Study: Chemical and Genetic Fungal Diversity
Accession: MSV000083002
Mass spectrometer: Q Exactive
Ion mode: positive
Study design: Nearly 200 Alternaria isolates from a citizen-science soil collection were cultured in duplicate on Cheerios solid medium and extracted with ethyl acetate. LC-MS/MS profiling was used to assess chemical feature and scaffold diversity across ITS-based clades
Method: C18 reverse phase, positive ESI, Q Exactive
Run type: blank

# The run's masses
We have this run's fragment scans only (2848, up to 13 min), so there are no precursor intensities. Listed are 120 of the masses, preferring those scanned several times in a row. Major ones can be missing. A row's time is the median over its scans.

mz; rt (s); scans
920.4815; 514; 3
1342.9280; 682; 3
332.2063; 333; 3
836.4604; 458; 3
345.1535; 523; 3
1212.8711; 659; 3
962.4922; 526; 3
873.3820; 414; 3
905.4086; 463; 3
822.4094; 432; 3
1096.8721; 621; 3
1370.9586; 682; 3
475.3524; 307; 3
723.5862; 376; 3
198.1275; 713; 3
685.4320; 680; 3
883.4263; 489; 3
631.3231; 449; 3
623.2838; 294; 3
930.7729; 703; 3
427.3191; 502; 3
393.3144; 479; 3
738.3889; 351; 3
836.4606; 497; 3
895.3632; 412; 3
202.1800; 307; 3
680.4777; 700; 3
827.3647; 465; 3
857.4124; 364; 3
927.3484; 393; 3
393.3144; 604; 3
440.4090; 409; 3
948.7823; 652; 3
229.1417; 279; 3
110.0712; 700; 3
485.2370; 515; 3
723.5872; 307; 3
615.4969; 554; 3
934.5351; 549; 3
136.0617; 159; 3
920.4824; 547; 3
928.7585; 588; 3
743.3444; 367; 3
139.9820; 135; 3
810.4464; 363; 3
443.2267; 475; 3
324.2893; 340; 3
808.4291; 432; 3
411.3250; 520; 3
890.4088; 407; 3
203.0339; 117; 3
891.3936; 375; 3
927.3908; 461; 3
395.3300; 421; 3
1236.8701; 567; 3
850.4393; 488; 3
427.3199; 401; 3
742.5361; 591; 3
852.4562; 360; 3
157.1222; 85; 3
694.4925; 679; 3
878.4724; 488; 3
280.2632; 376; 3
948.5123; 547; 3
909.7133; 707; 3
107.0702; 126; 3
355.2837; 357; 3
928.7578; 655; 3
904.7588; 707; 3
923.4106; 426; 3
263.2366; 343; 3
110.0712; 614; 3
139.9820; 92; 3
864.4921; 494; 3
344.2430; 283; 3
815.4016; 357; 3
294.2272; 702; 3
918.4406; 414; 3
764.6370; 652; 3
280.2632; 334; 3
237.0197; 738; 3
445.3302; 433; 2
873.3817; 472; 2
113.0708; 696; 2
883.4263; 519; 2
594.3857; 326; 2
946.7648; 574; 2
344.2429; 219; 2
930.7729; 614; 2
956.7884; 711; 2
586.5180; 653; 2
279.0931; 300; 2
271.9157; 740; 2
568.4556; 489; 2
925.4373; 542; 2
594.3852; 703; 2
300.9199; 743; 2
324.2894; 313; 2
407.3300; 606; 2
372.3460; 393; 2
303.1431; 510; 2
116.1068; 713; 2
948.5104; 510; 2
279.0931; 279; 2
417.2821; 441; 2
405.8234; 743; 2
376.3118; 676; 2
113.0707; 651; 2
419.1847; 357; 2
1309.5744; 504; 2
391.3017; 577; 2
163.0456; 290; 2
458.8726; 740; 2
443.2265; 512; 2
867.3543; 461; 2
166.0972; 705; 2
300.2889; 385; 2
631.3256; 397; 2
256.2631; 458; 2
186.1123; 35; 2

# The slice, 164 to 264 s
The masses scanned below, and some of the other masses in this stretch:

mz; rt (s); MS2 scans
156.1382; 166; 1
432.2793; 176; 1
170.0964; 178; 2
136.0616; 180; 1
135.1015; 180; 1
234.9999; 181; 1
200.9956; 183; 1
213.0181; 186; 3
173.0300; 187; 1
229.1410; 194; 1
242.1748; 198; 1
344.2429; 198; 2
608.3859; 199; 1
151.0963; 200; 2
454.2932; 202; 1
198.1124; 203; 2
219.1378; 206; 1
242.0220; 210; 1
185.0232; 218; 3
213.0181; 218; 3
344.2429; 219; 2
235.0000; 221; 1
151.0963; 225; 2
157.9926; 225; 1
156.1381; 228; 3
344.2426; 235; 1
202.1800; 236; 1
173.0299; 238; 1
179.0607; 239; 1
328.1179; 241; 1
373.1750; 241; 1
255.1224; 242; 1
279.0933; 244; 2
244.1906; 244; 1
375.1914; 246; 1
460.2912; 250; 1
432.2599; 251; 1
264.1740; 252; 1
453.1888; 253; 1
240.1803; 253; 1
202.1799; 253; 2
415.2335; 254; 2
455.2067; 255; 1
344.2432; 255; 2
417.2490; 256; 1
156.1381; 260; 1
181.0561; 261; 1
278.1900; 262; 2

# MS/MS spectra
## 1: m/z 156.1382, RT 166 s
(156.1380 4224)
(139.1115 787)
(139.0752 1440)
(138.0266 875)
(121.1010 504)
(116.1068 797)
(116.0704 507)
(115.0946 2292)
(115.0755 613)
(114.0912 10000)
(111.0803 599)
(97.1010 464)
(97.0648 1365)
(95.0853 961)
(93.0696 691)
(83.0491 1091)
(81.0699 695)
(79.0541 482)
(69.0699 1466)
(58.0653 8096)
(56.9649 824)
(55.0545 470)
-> Ion C9H18NO+, likely [M+H]+ of C9H17NO; structure open. Confidence 0.78.
Annotated peaks:
55.0545 C4H7+
58.0653 C3H8N+ (C6H10O lost)
69.0699 C5H9+ (C4H9NO lost)
79.0541 C6H7+
81.0699 C6H9+ (C3H9NO lost)
83.0491 C5H7O+ (C4H11N lost)
93.0696 C7H9+
95.0853 C7H11+ (C2H7NO lost)
97.0648 C6H9O+ (C3H9N lost)
97.1010 C7H13+ (C2H5NO lost)
111.0803 C7H11O+ (C2H7N lost)
114.0912 C6H12NO+ (C3H6 lost)
116.1068 C6H14NO+ (C3H4 lost)
121.1010 C9H13+ (H2O + NH3 lost)
139.1115 C9H15O+ (NH3 lost)
156.1380 C9H18NO+ precursor

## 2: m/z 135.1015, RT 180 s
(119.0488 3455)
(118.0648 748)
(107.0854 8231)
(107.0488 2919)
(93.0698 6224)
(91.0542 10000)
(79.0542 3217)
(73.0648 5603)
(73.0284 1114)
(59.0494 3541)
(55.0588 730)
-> Ion C6H15O3+, likely [M+H]+ of C6H14O3; structure open.

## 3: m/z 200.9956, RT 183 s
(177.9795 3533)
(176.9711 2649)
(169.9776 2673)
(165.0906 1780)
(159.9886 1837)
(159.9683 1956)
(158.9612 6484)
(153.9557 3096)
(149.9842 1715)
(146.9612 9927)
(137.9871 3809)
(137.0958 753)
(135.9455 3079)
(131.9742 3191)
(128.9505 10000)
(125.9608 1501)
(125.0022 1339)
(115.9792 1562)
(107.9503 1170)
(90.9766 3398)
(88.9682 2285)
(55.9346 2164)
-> Likely inorganic or metal-containing ion. Confidence 0.80.

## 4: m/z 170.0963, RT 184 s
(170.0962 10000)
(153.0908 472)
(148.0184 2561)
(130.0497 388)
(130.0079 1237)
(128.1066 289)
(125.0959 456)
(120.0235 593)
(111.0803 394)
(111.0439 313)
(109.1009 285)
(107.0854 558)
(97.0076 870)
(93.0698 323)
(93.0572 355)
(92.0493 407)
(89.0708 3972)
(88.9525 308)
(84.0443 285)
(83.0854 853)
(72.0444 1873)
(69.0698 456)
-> The ion is C12H12N+.

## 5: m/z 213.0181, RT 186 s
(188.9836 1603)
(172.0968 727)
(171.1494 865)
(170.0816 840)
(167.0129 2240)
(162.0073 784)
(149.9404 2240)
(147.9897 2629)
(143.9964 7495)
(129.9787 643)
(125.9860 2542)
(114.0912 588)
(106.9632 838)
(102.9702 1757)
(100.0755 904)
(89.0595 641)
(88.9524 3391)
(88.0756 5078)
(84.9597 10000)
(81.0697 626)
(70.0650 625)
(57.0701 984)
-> Reads as calcium adduct ion (CaC6H9N2O4+). Confidence 0.52.

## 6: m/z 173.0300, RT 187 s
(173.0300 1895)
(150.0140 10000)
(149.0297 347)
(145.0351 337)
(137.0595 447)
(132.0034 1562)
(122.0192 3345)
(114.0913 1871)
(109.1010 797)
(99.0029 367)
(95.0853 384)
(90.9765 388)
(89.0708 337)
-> Unassigned.

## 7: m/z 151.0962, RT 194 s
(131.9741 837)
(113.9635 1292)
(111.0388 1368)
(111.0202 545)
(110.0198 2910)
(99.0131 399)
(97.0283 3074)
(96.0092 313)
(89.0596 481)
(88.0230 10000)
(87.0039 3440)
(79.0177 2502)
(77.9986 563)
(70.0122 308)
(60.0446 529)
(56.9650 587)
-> Best ion formula, uncertain: C6H15O4+. Much of the strong signal is not assigned to this ion.

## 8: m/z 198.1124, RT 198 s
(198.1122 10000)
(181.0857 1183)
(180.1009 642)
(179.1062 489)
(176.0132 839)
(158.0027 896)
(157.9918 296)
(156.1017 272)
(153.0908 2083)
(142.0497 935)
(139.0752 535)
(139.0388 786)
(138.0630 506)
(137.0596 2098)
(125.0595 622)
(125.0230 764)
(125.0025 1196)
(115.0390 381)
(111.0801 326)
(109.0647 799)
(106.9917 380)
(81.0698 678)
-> Best ion formula, uncertain: C10H16NO3+. Confidence 0.76.
Annotated peaks:
81.0698 C6H9+
109.0647 C7H9O+ (C3H7NO2 lost)
111.0801 C7H11O+ (C3H5NO2 lost)
115.0390 C5H7O3+ (C5H9N lost)
125.0230 C6H5O3+ (C4H11N lost)
125.0595 C7H9O2+ (C3H7NO lost)
137.0596 C8H9O2+ (C2H7NO lost)
139.0388 C7H7O3+ (C3H9N lost)
139.0752 C8H11O2+ (C2H5NO lost)
142.0497 C6H8NO3+ (C4H8 lost)
153.0908 C9H13O2+ (CH3NO lost)
156.1017 C8H14NO2+ (C2H2O lost)
180.1009 C10H14NO2+ (H2O lost)
181.0857 C10H13O3+ (NH3 lost)
198.1122 C10H16NO3+ precursor

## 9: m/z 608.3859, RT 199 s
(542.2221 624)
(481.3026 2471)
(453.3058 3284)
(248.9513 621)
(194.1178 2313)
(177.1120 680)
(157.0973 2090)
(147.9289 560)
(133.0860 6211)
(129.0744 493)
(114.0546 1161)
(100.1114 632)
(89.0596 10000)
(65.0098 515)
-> Best ion formula, uncertain: C26H58NO14+. Confidence 0.77.
Annotated peaks:
89.0596 C4H9O2+
133.0860 C6H13O3+
177.1120 C8H17O4+
194.1178 C11H16NO2+

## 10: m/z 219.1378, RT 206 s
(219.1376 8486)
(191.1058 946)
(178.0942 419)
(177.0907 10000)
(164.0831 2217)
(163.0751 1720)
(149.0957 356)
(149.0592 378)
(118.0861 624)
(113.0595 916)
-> The ion is C14H19O2+. Confidence 0.99.
Annotated peaks:
113.0595 C6H9O2+
163.0751 C10H11O2+ (C4H8 lost)
164.0831 C10H12O2+•
177.0907 C11H13O2+ (C3H6 lost)
191.1058 C12H15O2+ (C2H4 lost)
219.1376 C14H19O2+ precursor
Chance of each structure for C14H18O2 [M+H]+:
2,2,7,7-tetramethyl-3,6-dihydrofuro[3,2-g][1]benzofuran, CC1(C)Cc2ccc3c(c2O1)OC(C)(C)C3: 0.24
2,2-dimethyl-7-(2-methylprop-2-enoxy)-3H-1-benzofuran, C=C(C)COc1cccc2c1OC(C)(C)C2: 0.17
not listed: 0.59

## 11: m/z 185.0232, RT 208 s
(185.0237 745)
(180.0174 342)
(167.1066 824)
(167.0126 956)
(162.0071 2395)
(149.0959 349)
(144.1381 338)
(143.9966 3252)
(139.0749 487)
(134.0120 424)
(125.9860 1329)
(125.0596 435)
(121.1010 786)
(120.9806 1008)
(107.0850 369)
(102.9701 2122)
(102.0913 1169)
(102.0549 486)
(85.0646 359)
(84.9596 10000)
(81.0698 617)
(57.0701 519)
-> Reads as calcium adduct ion (CaC5H9N2O3+). Confidence 0.93.

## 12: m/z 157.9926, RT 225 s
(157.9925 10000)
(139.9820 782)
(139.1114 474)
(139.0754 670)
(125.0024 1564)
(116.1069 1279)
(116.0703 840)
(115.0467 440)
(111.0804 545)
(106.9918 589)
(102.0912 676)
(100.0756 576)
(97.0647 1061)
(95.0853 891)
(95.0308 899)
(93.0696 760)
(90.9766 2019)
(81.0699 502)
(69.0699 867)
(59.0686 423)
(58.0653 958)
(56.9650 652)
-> Neutral losses: H2O to 139.9820.

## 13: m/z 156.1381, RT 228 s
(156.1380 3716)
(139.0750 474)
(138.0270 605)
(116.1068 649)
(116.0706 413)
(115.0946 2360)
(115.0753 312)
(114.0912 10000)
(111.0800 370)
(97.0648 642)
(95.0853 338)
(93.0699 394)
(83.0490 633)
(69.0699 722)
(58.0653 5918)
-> The ion is C9H18NO+. May be an in-source fragment. Confidence 1.00.
Annotated peaks:
58.0653 C3H8N+ (C6H10O lost)
69.0699 C5H9+ (C4H9NO lost)
83.0490 C5H7O+ (C4H11N lost)
97.0648 C6H9O+ (C3H9N lost)
114.0912 C6H12NO+ (C3H6 lost)
116.1068 C6H14NO+ (C3H4 lost)
156.1380 C9H18NO+ precursor

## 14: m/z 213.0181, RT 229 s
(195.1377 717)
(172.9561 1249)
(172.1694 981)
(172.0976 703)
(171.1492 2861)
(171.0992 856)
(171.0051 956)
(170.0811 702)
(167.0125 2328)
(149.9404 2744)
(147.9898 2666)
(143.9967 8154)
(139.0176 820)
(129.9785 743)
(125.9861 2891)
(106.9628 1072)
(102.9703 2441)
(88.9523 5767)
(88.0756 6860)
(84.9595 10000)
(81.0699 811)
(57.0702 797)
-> Reads as calcium adduct ion (CaC6H9N2O4+). Confidence 0.52.

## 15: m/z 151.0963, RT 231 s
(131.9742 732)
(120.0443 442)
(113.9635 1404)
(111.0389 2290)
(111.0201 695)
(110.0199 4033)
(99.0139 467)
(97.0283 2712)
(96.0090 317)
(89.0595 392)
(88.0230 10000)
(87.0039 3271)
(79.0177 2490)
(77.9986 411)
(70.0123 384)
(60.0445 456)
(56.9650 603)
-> Best ion formula, uncertain: C6H15O4+. Much of the strong signal is not assigned to this ion.

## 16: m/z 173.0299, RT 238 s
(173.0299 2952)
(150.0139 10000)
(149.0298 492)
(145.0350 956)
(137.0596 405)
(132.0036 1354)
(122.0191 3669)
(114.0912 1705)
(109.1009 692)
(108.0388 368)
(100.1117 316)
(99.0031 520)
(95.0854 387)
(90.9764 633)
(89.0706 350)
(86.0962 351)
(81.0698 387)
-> No annotation.

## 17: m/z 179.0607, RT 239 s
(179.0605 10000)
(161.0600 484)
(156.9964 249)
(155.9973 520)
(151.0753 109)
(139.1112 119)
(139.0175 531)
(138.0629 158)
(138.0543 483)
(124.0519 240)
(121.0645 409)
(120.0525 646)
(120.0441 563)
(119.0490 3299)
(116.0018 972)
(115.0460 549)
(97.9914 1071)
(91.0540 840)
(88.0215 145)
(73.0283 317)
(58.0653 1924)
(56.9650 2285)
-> Fragments with one fitting formula: 91.0540 C7H7+, 58.0653 C3H8N+. Often a marker: 91.0540 (benzyl or tropylium); isomers are possible.

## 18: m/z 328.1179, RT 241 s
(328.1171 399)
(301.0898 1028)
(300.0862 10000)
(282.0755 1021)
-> Ion C18H18NO5+, likely [M+H]+ of C18H17NO5; structure open. Confidence 0.94.
Annotated peaks:
282.0755 C16H12NO4+ (C2H6O lost)
300.0862 C16H14NO5+ (C2H4 lost)
328.1171 C18H18NO5+ precursor

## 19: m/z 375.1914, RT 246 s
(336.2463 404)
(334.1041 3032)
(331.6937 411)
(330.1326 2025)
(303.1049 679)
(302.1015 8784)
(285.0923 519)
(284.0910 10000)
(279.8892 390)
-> Best ion formula, uncertain: C20H27N2O5+. Much of the strong signal is not assigned to this ion.

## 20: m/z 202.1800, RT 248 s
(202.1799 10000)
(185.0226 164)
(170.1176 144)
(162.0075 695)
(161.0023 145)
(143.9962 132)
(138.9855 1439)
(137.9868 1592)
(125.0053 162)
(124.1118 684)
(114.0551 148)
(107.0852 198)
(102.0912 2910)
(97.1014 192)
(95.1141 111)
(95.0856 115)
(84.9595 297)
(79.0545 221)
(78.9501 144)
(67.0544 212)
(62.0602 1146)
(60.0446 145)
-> [M+H]+ of C11H23NO2; best candidate, uncertain: 4-Hydroxy-1-(2-hydroxyethyl)-2,2,6,6-tetramethylpiperidine, CC1(C)CC(O)CC(C)(C)N1CCO. Confidence 0.51.
Annotated peaks:
60.0446 C2H6NO+
62.0602 C2H8NO+
67.0544 C5H7+
79.0545 C6H7+
97.1014 C7H13+
102.0912 C5H12NO+
107.0852 C8H11+
124.1118 C8H14N+
202.1799 C11H24NO2+ precursor
Chance of each structure for C11H23NO2 [M+H]+:
4-Hydroxy-1-(2-hydroxyethyl)-2,2,6,6-tetramethylpiperidine, CC1(C)CC(O)CC(C)(C)N1CCO: 0.51
1-hydroxy-2,2,6-trimethyl-6-propylpiperidin-4-ol, CCCC1(C)CC(O)CC(C)(C)N1O: 0.06
1-(2-hydroxyethyl)-2,2,5,5-tetramethylpiperidin-4-ol, CC1(C)CN(CCO)C(C)(C)CC1O: 0.06
1-(methoxymethyl)-2,2,6,6-tetramethylpiperidin-4-ol, COCN1C(C)(C)CC(O)CC1(C)C: 0.03
not listed: 0.34

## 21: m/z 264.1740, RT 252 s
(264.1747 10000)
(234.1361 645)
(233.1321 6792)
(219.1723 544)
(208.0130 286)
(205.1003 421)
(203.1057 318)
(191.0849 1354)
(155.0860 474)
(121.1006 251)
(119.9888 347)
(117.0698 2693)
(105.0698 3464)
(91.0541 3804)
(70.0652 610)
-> The ion is C19H22N+. Confidence 1.00. Class: Dibenzocycloheptenes.
Annotated peaks:
70.0652 C4H8N+
91.0541 C7H7+
105.0698 C8H9+
117.0698 C9H9+
155.0860 C12H11+
191.0849 C15H11+ (C4H11N lost)
205.1003 C16H13+ (C3H9N lost)
233.1321 C18H17+ (CH5N lost)
264.1747 C19H22N+ precursor

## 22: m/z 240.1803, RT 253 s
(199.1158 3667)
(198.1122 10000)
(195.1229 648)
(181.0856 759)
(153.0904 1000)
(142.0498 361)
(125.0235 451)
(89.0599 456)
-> Best ion formula, uncertain: C10H26NO5+. The call may need more than this one scan. Much of the strong signal is not assigned to this ion.

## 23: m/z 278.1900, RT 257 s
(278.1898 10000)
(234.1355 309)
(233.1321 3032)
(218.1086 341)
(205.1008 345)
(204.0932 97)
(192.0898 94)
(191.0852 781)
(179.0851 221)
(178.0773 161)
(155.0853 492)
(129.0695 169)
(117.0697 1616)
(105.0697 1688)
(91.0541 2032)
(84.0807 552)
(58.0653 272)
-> [M+H]+, C20H23N, CN(C)CCC=C1c2ccccc2CCc2ccccc21, Amitriptyline [level 2] Regioisomers cannot be ruled out by MS2. Class: Benzenoids / Dibenzocycloheptenes.
Annotated peaks:
58.0653 C3H8N+ dimethyliminium
84.0807 C5H10N+
91.0541 C7H7+ benzyl/tropylium
105.0697 C8H9+
117.0697 C9H9+
129.0695 C10H9+
155.0853 C12H11+
179.0851 C14H11+ (C6H13N lost)
191.0852 C15H11+ (C5H13N lost)
205.1008 C16H13+ (*C=C1c2ccccc2CCc2ccccc21)
218.1086 C17H14+•
233.1321 C18H17+ (C2H7N lost)
278.1898 C20H24N+ precursor

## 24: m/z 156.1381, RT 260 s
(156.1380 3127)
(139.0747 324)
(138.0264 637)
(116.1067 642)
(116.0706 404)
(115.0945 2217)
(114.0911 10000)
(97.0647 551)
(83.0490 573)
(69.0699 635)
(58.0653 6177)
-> Ion C9H18NO+, likely [M+H]+ of C9H17NO; structure open. Confidence 0.80.
Annotated peaks:
58.0653 C3H8N+ (C6H10O lost)
69.0699 C5H9+ (C4H9NO lost)
83.0490 C5H7O+ (C4H11N lost)
97.0647 C6H9O+ (C3H9N lost)
114.0911 C6H12NO+ (C3H6 lost)
116.1067 C6H14NO+ (C3H4 lost)
156.1380 C9H18NO+ precursor

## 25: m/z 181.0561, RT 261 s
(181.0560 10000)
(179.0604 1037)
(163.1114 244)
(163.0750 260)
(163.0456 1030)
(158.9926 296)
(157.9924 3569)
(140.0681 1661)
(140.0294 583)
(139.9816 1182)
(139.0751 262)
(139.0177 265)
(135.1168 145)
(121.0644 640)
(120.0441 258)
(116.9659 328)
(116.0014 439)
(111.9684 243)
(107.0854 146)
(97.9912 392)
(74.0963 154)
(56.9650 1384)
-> Neutral losses: H2O to 163.0456. Fragments with one fitting formula: 121.0644 C8H9O+.

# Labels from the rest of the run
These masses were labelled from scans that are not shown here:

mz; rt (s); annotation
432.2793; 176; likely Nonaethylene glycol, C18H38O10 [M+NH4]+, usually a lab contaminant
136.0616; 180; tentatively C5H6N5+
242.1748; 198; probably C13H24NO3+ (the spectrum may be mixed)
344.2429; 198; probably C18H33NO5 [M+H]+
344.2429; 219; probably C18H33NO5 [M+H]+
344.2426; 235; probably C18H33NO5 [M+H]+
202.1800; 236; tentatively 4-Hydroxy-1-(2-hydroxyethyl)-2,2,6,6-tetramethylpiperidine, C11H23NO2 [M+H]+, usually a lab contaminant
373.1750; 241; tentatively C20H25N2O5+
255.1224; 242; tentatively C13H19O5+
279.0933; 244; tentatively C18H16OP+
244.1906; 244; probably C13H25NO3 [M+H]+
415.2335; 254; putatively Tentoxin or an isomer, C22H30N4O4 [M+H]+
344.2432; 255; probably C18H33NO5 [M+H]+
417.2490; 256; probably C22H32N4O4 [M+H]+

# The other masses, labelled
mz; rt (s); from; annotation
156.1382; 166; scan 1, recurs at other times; probably C9H17NO [M+H]+ (perhaps background, or a peak's tail)
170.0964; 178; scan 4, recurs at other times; probably C12H12N+ (perhaps background, or a peak's tail)
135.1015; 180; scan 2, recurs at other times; probably C6H14O3 [M+H]+ (perhaps background, or a peak's tail)
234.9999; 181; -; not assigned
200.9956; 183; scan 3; probably an inorganic or metal-containing ion
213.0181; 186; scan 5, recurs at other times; probably a calcium adduct ion (perhaps background, or a peak's tail)
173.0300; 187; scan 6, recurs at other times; not assigned (perhaps background, or a peak's tail)
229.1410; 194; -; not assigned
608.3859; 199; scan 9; tentatively C26H58NO14+
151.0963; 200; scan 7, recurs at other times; tentatively C6H15O4+ (the spectrum may be mixed) (perhaps background, or a peak's tail)
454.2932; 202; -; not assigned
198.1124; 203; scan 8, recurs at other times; tentatively C10H16NO3+ (perhaps background, or a peak's tail)
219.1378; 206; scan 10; C14H19O2+
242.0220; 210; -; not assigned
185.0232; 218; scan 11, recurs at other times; probably a calcium adduct ion (perhaps background, or a peak's tail)
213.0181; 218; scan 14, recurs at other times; probably a calcium adduct ion (perhaps background, or a peak's tail)
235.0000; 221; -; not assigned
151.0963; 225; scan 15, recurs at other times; tentatively C6H15O4+ (the spectrum may be mixed) (perhaps background, or a peak's tail)
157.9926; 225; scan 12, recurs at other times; not assigned (perhaps background, or a peak's tail)
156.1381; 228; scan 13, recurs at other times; C9H18NO+ (perhaps background, or a peak's tail)
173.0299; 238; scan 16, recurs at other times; not assigned (perhaps background, or a peak's tail)
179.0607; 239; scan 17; not assigned
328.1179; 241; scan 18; probably C18H17NO5 [M+H]+
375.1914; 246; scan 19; tentatively C20H27N2O5+ (the spectrum may be mixed)
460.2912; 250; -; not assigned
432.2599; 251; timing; probably [M+NH4]+ of the molecule that gives 415.2335 (putatively Tentoxin or an isomer)
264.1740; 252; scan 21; C19H22N+
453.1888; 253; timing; probably [M+K]+ of the molecule that gives 415.2335 (putatively Tentoxin or an isomer)
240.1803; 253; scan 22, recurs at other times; tentatively C10H26NO5+ (the spectrum may be mixed) (perhaps background, or a peak's tail)
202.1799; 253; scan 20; tentatively 4-Hydroxy-1-(2-hydroxyethyl)-2,2,6,6-tetramethylpiperidine, C11H23NO2 [M+H]+, usually a lab contaminant
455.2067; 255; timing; probably [M+K]+ of the molecule that gives 417.2490 (C22H32N4O4)
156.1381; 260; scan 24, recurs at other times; probably C9H17NO [M+H]+ (perhaps background, or a peak's tail)
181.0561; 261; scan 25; not assigned
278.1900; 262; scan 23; putatively Amitriptyline, C20H23N [M+H]+

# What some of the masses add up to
- At 254 s, 3 masses probably come from one molecule, putatively Tentoxin or an isomer (C22H30N4O4): 415.2335 [M+H]+, 432.2599 [M+NH4]+ and 453.1888 [M+K]+.
- At 256 s, 2 masses probably come from one molecule, C22H32N4O4: 417.2490 [M+H]+ and 455.2067 [M+K]+.